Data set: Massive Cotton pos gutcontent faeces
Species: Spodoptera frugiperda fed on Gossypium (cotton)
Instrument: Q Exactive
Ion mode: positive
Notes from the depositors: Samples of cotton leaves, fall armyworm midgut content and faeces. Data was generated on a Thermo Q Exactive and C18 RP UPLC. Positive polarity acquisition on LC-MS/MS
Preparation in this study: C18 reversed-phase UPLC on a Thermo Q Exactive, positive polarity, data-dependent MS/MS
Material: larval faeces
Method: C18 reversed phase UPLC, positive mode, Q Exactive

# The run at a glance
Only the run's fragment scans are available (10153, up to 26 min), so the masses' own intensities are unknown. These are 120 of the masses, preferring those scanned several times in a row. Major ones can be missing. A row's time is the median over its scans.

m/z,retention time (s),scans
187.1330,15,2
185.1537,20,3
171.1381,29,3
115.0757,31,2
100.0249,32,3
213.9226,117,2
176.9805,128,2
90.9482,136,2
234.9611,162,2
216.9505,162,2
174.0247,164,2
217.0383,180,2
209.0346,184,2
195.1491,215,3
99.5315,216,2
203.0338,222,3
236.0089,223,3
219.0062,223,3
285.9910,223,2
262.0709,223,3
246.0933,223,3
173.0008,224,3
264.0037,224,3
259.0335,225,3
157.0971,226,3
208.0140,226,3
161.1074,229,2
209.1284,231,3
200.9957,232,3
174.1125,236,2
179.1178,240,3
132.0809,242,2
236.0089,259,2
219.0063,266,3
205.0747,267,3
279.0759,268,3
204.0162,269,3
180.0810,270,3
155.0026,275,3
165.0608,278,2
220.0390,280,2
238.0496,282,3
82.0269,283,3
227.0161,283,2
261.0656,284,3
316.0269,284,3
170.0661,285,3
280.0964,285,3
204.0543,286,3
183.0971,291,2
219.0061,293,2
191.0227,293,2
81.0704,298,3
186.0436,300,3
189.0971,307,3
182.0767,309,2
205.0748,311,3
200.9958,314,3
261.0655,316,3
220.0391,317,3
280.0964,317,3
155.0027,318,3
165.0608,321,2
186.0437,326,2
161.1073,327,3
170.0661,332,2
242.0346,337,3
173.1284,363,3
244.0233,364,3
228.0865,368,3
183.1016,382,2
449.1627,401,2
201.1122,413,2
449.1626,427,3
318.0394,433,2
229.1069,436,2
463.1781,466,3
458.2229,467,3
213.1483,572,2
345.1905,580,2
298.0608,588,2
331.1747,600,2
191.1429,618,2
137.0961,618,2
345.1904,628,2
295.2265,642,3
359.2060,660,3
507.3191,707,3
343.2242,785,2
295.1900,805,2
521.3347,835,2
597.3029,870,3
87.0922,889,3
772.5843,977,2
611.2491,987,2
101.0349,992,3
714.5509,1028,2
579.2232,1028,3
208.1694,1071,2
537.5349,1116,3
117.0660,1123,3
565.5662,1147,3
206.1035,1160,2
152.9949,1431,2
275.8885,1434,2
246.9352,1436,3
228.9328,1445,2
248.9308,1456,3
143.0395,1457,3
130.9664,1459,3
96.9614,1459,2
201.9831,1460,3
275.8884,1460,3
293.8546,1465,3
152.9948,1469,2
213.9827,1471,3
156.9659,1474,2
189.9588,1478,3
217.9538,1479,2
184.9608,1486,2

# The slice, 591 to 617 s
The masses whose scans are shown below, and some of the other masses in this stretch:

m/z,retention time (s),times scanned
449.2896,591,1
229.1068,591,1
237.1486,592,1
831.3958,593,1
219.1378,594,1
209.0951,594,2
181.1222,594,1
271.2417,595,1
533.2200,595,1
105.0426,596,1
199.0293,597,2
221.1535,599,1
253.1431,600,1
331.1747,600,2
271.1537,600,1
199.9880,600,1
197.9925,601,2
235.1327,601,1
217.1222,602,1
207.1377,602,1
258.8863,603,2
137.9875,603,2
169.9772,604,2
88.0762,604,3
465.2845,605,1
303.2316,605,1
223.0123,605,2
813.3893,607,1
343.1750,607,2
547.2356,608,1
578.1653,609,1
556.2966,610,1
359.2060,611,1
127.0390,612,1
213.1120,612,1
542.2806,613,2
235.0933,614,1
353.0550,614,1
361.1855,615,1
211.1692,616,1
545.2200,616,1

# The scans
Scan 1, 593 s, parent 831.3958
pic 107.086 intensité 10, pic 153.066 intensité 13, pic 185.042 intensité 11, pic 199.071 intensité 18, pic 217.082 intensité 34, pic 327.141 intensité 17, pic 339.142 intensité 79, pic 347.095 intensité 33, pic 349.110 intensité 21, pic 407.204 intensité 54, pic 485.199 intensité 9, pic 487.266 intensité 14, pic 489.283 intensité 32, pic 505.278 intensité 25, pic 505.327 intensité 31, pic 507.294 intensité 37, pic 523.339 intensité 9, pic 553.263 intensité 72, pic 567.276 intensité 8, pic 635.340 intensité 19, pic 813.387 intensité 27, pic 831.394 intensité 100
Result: Neutral losses: H2O to 813.387, C12H20O10 to 507.294. Fragments with one fitting formula: 153.066 C7H9N2O2+, 107.086 C8H11+. Formula: undetermined. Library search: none.

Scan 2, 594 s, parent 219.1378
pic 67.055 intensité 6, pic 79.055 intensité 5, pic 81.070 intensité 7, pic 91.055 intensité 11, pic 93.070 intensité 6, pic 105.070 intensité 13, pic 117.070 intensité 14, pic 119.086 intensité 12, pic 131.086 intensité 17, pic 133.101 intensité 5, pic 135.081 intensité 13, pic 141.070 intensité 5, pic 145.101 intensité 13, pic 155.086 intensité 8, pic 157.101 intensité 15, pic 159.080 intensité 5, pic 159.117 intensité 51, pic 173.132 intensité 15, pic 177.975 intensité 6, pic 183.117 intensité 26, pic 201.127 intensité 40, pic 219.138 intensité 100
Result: Composition C14H19O2+; not identified further.
Peak assignments: 67.055 = C5H7+; 79.055 = C6H7+; 81.070 = C6H9+; 91.055 = C7H7+; 93.070 = C7H9+; 105.070 = C8H9+; 117.070 = C9H9+; 119.086 = C9H11+; 131.086 = C10H11+ (C4H8O2 lost); 133.101 = C10H13+ (C4H6O2 lost); 135.081 = C9H11O+ (C5H8O lost); 141.070 = C11H9+; 145.101 = C11H13+ (C3H6O2 lost); 155.086 = C12H11+; 157.101 = C12H13+ (C2H6O2 lost); 159.080 = C11H11O+ (C3H8O lost); 159.117 = C12H15+ (C2H4O2 lost); 173.132 = C13H17+ (CH2O2 lost); 183.117 = C14H15+ (2 H2O lost); 201.127 = C14H17O+ (H2O lost); 219.138 = C14H19O2+ precursor

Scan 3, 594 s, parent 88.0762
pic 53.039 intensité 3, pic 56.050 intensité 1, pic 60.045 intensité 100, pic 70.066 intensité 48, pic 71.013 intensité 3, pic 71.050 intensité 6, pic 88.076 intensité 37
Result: C4H10NO+; most likely C4H9NO as [M+H]+. No structure assigned.
Peak assignments: 60.045 = C2H6NO+ (C2H4 lost); 70.066 = C4H8N+ (H2O lost); 71.050 = C4H7O+ (NH3 lost); 88.076 = C4H10NO+ precursor
Candidates for C4H9NO [M+H]+, with the chance of each: 0.43 N-ethylacetamide, CCNC(C)=O; 0.06 3-methylazetidin-2-ol, CC1CNC1O; 0.06 1-methylazetidin-2-ol, CN1CCC1O; 0.04 2-methylazetidin-2-ol, CC1(O)CCN1; 0.41 something else

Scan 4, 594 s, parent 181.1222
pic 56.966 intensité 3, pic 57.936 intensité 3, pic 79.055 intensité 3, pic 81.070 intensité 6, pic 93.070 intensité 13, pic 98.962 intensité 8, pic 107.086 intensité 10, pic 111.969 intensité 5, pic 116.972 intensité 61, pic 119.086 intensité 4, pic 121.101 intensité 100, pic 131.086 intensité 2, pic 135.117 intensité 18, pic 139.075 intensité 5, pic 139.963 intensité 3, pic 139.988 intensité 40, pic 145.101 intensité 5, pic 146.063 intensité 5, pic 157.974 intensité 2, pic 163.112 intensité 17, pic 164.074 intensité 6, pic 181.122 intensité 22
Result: [M+H]+ of C11H16O2; probably Dihydroactinidiolide, CC1(C)CCCC2(C)OC(=O)C=C12 or a near isomer.
Peak assignments: 81.070 = C6H9+; 93.070 = C7H9+ (C4H8O2 lost); 107.086 = C8H11+ (C3H6O2 lost); 119.086 = C9H11+ (C2H6O2 lost); 121.101 = C9H13+ (C2H4O2 lost); 135.117 = C10H15+ (CH2O2 lost); 139.075 = C8H11O2+ (C3H6 lost); 145.101 = C11H13+ (2 H2O lost); 163.112 = C11H15O+ (H2O lost); 181.122 = C11H17O2+ precursor
Candidates for C11H16O2 [M+H]+, with the chance of each: 0.40 Dihydroactinidiolide, CC1(C)CCCC2(C)OC(=O)C=C12; 0.60 something else

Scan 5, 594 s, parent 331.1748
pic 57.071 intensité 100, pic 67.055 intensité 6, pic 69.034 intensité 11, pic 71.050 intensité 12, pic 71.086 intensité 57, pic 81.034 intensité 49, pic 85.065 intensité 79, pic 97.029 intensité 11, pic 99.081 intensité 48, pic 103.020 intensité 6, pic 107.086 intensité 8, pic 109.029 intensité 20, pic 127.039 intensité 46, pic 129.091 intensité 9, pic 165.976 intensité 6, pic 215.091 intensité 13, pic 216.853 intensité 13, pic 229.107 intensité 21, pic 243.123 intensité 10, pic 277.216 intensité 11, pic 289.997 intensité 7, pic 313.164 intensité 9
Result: Composition C16H27O7+; not identified further.
Peak assignments: 57.071 = C4H9+; 67.055 = C5H7+; 69.034 = C4H5O+; 71.050 = C4H7O+; 71.086 = C5H11+; 81.034 = C5H5O+; 85.065 = C5H9O+; 97.029 = C5H5O2+; 99.081 = C6H11O+; 107.086 = C8H11+; 109.029 = C6H5O2+; 127.039 = C6H7O3+; 129.091 = C7H13O2+; 215.091 = C10H15O5+; 229.107 = C11H17O5+; 243.123 = C12H19O5+ (C4H8O2 lost); 313.164 = C16H25O6+ (H2O lost)

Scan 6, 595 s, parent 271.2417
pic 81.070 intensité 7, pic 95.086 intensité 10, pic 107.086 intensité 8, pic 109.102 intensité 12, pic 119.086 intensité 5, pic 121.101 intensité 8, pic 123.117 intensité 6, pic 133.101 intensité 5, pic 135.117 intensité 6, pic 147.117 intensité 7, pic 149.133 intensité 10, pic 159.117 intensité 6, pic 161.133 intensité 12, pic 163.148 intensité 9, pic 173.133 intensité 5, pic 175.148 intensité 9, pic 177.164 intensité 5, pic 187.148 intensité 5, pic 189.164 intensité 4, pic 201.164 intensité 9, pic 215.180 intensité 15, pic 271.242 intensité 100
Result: Composition C20H31+; not identified further.
Peak assignments: 81.070 = C6H9+; 95.086 = C7H11+; 107.086 = C8H11+; 109.102 = C8H13+; 119.086 = C9H11+; 121.101 = C9H13+; 123.117 = C9H15+; 133.101 = C10H13+; 135.117 = C10H15+; 147.117 = C11H15+; 149.133 = C11H17+; 159.117 = C12H15+; 161.133 = C12H17+; 163.148 = C12H19+; 173.133 = C13H17+ (C7H14 lost); 175.148 = C13H19+ (C7H12 lost); 177.164 = C13H21+ (C7H10 lost); 187.148 = C14H19+ (C6H12 lost); 189.164 = C14H21+ (C6H10 lost); 201.164 = C15H21+ (C5H10 lost); 215.180 = C16H23+ (C4H8 lost); 271.242 = C20H31+ precursor

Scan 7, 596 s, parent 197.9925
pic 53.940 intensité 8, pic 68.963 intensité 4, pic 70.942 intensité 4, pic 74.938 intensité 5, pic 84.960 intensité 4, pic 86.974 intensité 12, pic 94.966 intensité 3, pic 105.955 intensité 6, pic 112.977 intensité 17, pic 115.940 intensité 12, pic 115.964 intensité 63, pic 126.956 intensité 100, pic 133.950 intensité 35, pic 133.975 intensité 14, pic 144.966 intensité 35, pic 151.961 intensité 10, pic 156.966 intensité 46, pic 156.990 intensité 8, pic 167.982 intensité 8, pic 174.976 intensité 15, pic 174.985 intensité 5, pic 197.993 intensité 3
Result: Reads as inorganic or metal-containing ion.

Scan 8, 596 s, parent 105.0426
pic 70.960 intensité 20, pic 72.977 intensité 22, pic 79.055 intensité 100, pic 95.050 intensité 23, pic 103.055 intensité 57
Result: Formula: undetermined. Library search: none.

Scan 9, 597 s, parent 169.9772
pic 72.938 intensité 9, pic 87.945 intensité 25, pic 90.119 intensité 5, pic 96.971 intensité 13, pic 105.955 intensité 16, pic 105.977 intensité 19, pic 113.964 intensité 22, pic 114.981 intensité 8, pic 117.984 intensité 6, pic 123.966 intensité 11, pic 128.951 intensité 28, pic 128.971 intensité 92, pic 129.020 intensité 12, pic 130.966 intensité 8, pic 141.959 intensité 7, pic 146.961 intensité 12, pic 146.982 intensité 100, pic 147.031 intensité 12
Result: Reads as inorganic or metal-containing ion.

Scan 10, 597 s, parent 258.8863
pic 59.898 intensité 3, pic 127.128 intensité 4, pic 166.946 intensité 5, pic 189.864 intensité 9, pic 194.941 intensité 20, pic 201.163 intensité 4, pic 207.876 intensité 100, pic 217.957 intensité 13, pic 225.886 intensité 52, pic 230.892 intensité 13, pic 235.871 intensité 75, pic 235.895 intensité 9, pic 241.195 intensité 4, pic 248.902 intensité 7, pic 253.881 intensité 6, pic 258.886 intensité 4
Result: Likely iron adduct ion: Fe2C4H5NO5+.

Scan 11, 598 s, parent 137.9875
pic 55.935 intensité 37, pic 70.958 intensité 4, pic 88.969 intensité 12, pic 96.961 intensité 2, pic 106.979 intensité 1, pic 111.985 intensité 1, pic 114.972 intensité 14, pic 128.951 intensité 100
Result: Reads as inorganic or metal-containing ion.

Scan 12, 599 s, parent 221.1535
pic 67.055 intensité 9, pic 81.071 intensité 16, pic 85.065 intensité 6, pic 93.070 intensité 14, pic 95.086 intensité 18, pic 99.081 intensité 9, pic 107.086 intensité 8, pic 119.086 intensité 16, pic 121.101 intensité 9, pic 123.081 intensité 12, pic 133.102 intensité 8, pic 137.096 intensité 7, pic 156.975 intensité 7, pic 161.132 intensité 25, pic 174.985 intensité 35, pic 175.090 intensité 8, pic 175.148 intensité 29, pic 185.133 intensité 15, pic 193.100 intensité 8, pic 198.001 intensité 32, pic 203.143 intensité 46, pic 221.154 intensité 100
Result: Composition C14H21O2+; not identified further.
Peak assignments: 67.055 = C5H7+; 81.071 = C6H9+; 85.065 = C5H9O+; 93.070 = C7H9+; 95.086 = C7H11+; 99.081 = C6H11O+; 107.086 = C8H11+; 119.086 = C9H11+; 121.101 = C9H13+; 123.081 = C8H11O+ (C6H10O lost); 133.102 = C10H13+ (C4H8O2 lost); 137.096 = C9H13O+ (C5H8O lost); 161.132 = C12H17+ (C2H4O2 lost); 175.148 = C13H19+ (CH2O2 lost); 185.133 = C14H17+ (2 H2O lost); 203.143 = C14H19O+ (H2O lost); 221.154 = C14H21O2+ precursor

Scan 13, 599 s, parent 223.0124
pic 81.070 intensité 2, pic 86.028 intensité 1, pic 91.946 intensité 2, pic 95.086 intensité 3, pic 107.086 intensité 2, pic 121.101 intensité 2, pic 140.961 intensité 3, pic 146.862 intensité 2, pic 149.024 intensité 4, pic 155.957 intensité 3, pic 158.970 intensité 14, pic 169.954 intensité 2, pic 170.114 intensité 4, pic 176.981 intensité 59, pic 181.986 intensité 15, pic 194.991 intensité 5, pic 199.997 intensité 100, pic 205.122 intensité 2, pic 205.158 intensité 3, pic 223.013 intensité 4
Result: Reads as metal adduct ion.

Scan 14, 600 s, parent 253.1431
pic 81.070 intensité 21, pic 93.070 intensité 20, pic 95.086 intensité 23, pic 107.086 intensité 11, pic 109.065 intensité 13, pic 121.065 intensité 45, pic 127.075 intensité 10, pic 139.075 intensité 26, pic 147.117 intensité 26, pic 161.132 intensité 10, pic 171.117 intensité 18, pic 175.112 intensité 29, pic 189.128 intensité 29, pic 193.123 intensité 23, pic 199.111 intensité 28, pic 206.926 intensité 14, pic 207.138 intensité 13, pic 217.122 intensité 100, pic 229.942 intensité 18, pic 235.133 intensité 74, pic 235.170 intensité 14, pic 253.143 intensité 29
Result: Composition C14H21O4+; not identified further.
Peak assignments: 81.070 = C6H9+; 93.070 = C7H9+; 95.086 = C7H11+; 107.086 = C8H11+; 109.065 = C7H9O+; 121.065 = C8H9O+; 127.075 = C7H11O2+; 139.075 = C8H11O2+; 147.117 = C11H15+; 161.132 = C12H17+ (C2H4O4 lost); 171.117 = C13H15+; 175.112 = C12H15O+ (C2H6O3 lost); 189.128 = C13H17O+ (CH2O2 + H2O lost); 193.123 = C12H17O2+ (C2H4O2 lost); 199.111 = C14H15O+ (3 H2O lost); 207.138 = C13H19O2+ (CH2O2 lost); 217.122 = C14H17O2+ (2 H2O lost); 235.133 = C14H19O3+ (H2O lost); 253.143 = C14H21O4+ precursor

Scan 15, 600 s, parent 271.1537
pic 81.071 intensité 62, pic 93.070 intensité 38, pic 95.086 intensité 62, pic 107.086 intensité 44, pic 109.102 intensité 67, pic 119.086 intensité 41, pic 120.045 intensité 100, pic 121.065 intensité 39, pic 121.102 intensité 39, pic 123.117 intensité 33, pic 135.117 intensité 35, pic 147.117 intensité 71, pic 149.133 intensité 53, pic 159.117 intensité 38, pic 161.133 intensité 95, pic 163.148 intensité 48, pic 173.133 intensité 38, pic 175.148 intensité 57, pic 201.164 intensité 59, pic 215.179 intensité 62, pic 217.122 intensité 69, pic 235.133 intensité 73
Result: Composition C14H23O5+; not identified further. Another ion of the same compound would help confirm this.
Peak assignments: 81.071 = C6H9+; 93.070 = C7H9+; 95.086 = C7H11+; 107.086 = C8H11+; 109.102 = C8H13+; 119.086 = C9H11+; 121.065 = C8H9O+; 121.102 = C9H13+; 123.117 = C9H15+; 135.117 = C10H15+; 147.117 = C11H15+; 149.133 = C11H17+; 159.117 = C12H15+; 161.133 = C12H17+; 163.148 = C12H19+; 173.133 = C13H17+; 175.148 = C13H19+ (CH4O5 lost); 217.122 = C14H17O2+ (3 H2O lost); 235.133 = C14H19O3+ (2 H2O lost)

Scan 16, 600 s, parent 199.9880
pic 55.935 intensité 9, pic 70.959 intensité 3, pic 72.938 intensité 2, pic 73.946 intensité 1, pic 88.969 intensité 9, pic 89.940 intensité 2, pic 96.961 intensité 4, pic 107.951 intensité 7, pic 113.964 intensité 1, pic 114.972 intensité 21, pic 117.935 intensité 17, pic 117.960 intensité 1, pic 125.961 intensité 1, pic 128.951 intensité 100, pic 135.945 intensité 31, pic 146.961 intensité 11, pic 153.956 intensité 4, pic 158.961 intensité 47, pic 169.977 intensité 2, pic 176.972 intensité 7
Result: Reads as inorganic or metal-containing ion.

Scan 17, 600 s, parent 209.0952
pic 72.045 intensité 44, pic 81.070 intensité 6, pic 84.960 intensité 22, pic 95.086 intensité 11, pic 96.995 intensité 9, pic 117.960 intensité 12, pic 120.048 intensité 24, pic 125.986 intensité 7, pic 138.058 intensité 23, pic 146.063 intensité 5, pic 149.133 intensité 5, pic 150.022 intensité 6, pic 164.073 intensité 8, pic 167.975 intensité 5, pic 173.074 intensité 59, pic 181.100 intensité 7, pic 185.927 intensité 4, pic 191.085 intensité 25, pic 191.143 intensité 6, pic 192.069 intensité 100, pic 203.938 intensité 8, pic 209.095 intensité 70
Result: Best ion formula, uncertain: C7H17N2O3S+. This spectrum alone may not be enough to confirm it.
Peak assignments: 72.045 = C3H6NO+; 81.070 = C6H9+; 95.086 = C7H11+; 96.995 = CH5O3S+; 120.048 = C4H10NOS+ (C3H7NO2 lost); 138.058 = C4H12NO2S+ (C3H5NO lost); 146.063 = C6H12NOS+ (CH5NO2 lost); 150.022 = C4H8NO3S+ (C3H9N lost); 164.073 = C6H14NO2S+ (CH3NO lost); 173.074 = C7H13N2OS+ (2 H2O lost); 181.100 = C6H17N2O2S+ (CO lost); 191.085 = C7H15N2O2S+ (H2O lost); 192.069 = C7H14NO3S+ (NH3 lost); 209.095 = C7H17N2O3S+ precursor

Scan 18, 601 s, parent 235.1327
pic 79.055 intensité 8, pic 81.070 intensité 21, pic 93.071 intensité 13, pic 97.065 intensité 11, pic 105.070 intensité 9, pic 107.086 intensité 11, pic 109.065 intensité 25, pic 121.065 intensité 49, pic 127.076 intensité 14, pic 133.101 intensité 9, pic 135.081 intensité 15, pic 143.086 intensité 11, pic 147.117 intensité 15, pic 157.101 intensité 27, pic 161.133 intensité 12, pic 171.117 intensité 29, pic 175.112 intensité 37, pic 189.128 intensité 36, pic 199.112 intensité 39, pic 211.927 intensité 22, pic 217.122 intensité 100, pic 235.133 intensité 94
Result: Composition C14H19O3+; not identified further.
Peak assignments: 79.055 = C6H7+; 81.070 = C6H9+; 93.071 = C7H9+; 97.065 = C6H9O+; 105.070 = C8H9+; 107.086 = C8H11+; 109.065 = C7H9O+; 121.065 = C8H9O+; 127.076 = C7H11O2+; 133.101 = C10H13+; 135.081 = C9H11O+; 143.086 = C11H11+ (C3H8O3 lost); 147.117 = C11H15+ (C3H4O3 lost); 157.101 = C12H13+ (C2H6O3 lost); 161.133 = C12H17+ (C2H2O3 lost); 171.117 = C13H15+ (CH2O2 + H2O lost); 175.112 = C12H15O+ (C2H4O2 lost); 189.128 = C13H17O+ (CH2O2 lost); 199.112 = C14H15O+ (2 H2O lost); 217.122 = C14H17O2+ (H2O lost); 235.133 = C14H19O3+ precursor

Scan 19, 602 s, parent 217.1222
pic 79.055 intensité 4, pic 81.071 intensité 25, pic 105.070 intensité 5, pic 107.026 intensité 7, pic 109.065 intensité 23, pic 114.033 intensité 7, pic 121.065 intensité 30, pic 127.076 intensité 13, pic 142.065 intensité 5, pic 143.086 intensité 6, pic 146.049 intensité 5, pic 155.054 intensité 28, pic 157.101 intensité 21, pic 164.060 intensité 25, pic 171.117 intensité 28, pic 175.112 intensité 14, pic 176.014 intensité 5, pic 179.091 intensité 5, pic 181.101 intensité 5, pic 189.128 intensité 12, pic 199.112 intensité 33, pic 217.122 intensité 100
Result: Composition C14H17O2+; not identified further.
Peak assignments: 79.055 = C6H7+; 81.071 = C6H9+; 105.070 = C8H9+; 109.065 = C7H9O+; 121.065 = C8H9O+ (C6H8O lost); 127.076 = C7H11O2+ (C7H6 lost); 143.086 = C11H11+ (C3H6O2 lost); 157.101 = C12H13+ (C2H4O2 lost); 171.117 = C13H15+ (CH2O2 lost); 175.112 = C12H15O+ (C2H2O lost); 181.101 = C14H13+ (2 H2O lost); 189.128 = C13H17O+ (CO lost); 199.112 = C14H15O+ (H2O lost); 217.122 = C14H17O2+ precursor

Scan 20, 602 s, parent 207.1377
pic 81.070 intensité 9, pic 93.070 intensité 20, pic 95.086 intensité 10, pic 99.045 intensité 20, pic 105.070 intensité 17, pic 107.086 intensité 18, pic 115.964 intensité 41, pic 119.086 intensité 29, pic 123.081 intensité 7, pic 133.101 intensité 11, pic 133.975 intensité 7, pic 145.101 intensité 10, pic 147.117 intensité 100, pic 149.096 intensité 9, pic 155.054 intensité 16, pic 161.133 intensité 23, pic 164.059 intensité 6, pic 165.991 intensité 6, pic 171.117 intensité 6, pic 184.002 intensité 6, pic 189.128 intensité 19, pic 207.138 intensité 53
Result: Composition C13H19O2+; not identified further.
Peak assignments: 81.070 = C6H9+; 93.070 = C7H9+; 95.086 = C7H11+; 99.045 = C5H7O2+; 105.070 = C8H9+; 107.086 = C8H11+; 119.086 = C9H11+ (C4H8O2 lost); 123.081 = C8H11O+ (C5H8O lost); 133.101 = C10H13+ (C3H6O2 lost); 145.101 = C11H13+ (C2H6O2 lost); 147.117 = C11H15+ (C2H4O2 lost); 149.096 = C10H13O+ (C3H6O lost); 161.133 = C12H17+ (CH2O2 lost); 171.117 = C13H15+ (2 H2O lost); 189.128 = C13H17O+ (H2O lost); 207.138 = C13H19O2+ precursor

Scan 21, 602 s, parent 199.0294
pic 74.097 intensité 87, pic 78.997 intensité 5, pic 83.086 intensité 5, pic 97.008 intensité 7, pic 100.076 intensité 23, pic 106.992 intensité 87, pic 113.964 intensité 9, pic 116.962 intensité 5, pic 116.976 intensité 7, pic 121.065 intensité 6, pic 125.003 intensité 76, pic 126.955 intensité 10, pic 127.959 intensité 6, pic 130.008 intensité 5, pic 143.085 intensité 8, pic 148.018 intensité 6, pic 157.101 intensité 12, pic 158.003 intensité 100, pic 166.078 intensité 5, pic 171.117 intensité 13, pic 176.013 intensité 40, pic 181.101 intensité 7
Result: Fragments with one fitting formula: 121.065 C8H9O+. Formula: undetermined. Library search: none.

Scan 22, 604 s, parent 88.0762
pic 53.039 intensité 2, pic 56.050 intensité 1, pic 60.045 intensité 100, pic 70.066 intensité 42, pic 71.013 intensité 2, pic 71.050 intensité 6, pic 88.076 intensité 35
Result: C4H10NO+; most likely C4H9NO as [M+H]+. No structure assigned.
Peak assignments: 60.045 = C2H6NO+ (C2H4 lost); 70.066 = C4H8N+ (H2O lost); 71.050 = C4H7O+ (NH3 lost); 88.076 = C4H10NO+ precursor
Candidates for C4H9NO [M+H]+, with the chance of each: 0.43 N-ethylacetamide, CCNC(C)=O; 0.06 3-methylazetidin-2-ol, CC1CNC1O; 0.06 1-methylazetidin-2-ol, CN1CCC1O; 0.04 2-methylazetidin-2-ol, CC1(O)CCN1; 0.41 something else

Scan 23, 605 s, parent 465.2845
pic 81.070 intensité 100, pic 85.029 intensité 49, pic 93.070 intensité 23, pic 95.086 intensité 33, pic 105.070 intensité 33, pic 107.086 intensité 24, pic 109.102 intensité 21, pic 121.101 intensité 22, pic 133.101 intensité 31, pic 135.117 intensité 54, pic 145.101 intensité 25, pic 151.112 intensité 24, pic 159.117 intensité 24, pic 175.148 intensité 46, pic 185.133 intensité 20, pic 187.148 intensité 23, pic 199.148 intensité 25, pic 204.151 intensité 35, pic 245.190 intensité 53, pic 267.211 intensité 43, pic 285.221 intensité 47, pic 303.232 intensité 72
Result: Composition C26H41O7+; not identified further.
Peak assignments: 81.070 = C6H9+; 85.029 = C4H5O2+; 93.070 = C7H9+; 95.086 = C7H11+; 105.070 = C8H9+; 107.086 = C8H11+; 109.102 = C8H13+; 121.101 = C9H13+; 133.101 = C10H13+; 135.117 = C10H15+; 145.101 = C11H13+; 151.112 = C10H15O+; 159.117 = C12H15+; 175.148 = C13H19+; 185.133 = C14H17+; 187.148 = C14H19+; 199.148 = C15H19+; 204.151 = C14H20O+•; 245.190 = C17H25O+; 267.211 = C20H27+; 285.221 = C20H29O+; 303.232 = C20H31O2+

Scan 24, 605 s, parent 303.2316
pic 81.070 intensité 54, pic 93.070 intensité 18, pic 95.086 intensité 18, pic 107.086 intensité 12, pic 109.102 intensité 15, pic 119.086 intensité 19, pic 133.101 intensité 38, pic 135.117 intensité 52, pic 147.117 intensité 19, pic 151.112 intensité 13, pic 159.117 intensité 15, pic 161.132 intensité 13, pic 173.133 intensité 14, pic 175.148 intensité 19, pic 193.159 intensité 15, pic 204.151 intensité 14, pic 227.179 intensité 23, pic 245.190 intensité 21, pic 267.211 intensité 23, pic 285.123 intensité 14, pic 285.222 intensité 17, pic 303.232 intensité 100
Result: Composition C20H31O2+; not identified further.
Peak assignments: 81.070 = C6H9+; 93.070 = C7H9+; 95.086 = C7H11+; 107.086 = C8H11+; 109.102 = C8H13+; 119.086 = C9H11+; 133.101 = C10H13+; 135.117 = C10H15+; 147.117 = C11H15+; 151.112 = C10H15O+; 159.117 = C12H15+; 161.132 = C12H17+; 173.133 = C13H17+; 175.148 = C13H19+; 193.159 = C13H21O+; 204.151 = C14H20O+•; 227.179 = C17H23+ (C3H8O2 lost); 245.190 = C17H25O+ (C3H6O lost); 267.211 = C20H27+ (2 H2O lost); 285.222 = C20H29O+ (H2O lost); 303.232 = C20H31O2+ precursor

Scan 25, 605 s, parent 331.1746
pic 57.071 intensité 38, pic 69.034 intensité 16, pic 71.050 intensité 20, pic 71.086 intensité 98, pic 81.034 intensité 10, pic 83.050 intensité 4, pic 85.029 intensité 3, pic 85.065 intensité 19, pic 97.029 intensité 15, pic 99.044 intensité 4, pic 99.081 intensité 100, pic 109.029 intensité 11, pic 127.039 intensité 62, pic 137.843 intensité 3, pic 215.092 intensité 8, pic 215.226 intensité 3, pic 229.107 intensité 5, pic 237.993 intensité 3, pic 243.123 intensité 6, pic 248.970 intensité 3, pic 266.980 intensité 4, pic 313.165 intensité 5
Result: Composition C16H27O7+; not identified further.
Peak assignments: 57.071 = C4H9+; 69.034 = C4H5O+; 71.050 = C4H7O+; 71.086 = C5H11+; 81.034 = C5H5O+; 83.050 = C5H7O+; 85.065 = C5H9O+; 97.029 = C5H5O2+; 99.081 = C6H11O+; 109.029 = C6H5O2+; 127.039 = C6H7O3+; 215.092 = C10H15O5+; 229.107 = C11H17O5+; 243.123 = C12H19O5+ (C4H8O2 lost); 313.165 = C16H25O6+ (H2O lost)

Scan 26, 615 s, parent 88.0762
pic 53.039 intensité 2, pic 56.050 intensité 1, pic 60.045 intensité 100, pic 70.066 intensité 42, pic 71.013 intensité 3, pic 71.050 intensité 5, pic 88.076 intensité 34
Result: C4H10NO+; most likely C4H9NO as [M+H]+. No structure assigned.
Peak assignments: 60.045 = C2H6NO+ (C2H4 lost); 70.066 = C4H8N+ (H2O lost); 71.050 = C4H7O+ (NH3 lost); 88.076 = C4H10NO+ precursor
Candidates for C4H9NO [M+H]+, with the chance of each: 0.43 N-ethylacetamide, CCNC(C)=O; 0.06 3-methylazetidin-2-ol, CC1CNC1O; 0.06 1-methylazetidin-2-ol, CN1CCC1O; 0.04 2-methylazetidin-2-ol, CC1(O)CCN1; 0.41 something else

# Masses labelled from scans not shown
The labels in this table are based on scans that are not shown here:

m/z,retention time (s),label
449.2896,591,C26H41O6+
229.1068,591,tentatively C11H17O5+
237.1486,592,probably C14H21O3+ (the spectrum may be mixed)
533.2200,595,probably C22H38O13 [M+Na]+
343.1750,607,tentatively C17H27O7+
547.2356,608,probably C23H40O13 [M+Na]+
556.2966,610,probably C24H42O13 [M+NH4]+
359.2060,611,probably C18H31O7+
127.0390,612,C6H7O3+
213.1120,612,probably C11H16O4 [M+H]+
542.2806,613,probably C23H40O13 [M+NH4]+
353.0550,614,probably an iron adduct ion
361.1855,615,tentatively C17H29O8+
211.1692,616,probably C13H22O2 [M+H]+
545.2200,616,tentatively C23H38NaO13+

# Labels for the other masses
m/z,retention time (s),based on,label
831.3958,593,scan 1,unknown
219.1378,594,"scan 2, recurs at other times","C14H19O2+ (perhaps background, or a peak's tail)"
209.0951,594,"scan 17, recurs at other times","tentatively C7H17N2O3S+ (perhaps background, or a peak's tail)"
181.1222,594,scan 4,"likely Dihydroactinidiolide or an isomer, C11H16O2 [M+H]+"
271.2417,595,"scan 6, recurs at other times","C20H31+ (perhaps background, or a peak's tail)"
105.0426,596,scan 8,unknown
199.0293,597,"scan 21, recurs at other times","unknown (perhaps background, or a peak's tail)"
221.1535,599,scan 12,C14H21O2+
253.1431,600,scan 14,C14H21O4+
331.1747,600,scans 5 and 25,C16H27O7+
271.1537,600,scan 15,probably C14H23O5+
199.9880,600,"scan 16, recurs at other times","probably an inorganic or metal-containing ion (perhaps background, or a peak's tail)"
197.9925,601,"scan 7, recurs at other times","probably an inorganic or metal-containing ion (perhaps background, or a peak's tail)"
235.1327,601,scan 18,C14H19O3+
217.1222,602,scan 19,C14H17O2+
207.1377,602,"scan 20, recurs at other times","C13H19O2+ (perhaps background, or a peak's tail)"
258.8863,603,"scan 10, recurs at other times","probably an iron adduct ion (perhaps background, or a peak's tail)"
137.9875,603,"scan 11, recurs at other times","probably an inorganic or metal-containing ion (perhaps background, or a peak's tail)"
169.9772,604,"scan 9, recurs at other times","probably an inorganic or metal-containing ion (perhaps background, or a peak's tail)"
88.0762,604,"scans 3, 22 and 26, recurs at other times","probably C4H9NO [M+H]+ (perhaps background, or a peak's tail)"
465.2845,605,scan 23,C26H41O7+
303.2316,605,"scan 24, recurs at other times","C20H31O2+ (perhaps background, or a peak's tail)"
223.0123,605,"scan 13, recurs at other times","probably a metal adduct ion (perhaps background, or a peak's tail)"
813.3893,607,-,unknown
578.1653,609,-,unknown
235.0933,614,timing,probably [M+Na]+ of the molecule that gives 213.1120 (C11H16O4)

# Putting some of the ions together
- At 612 s, 2 masses probably come from one molecule, C11H16O4: 213.1120 [M+H]+ and 235.0933 [M+Na]+.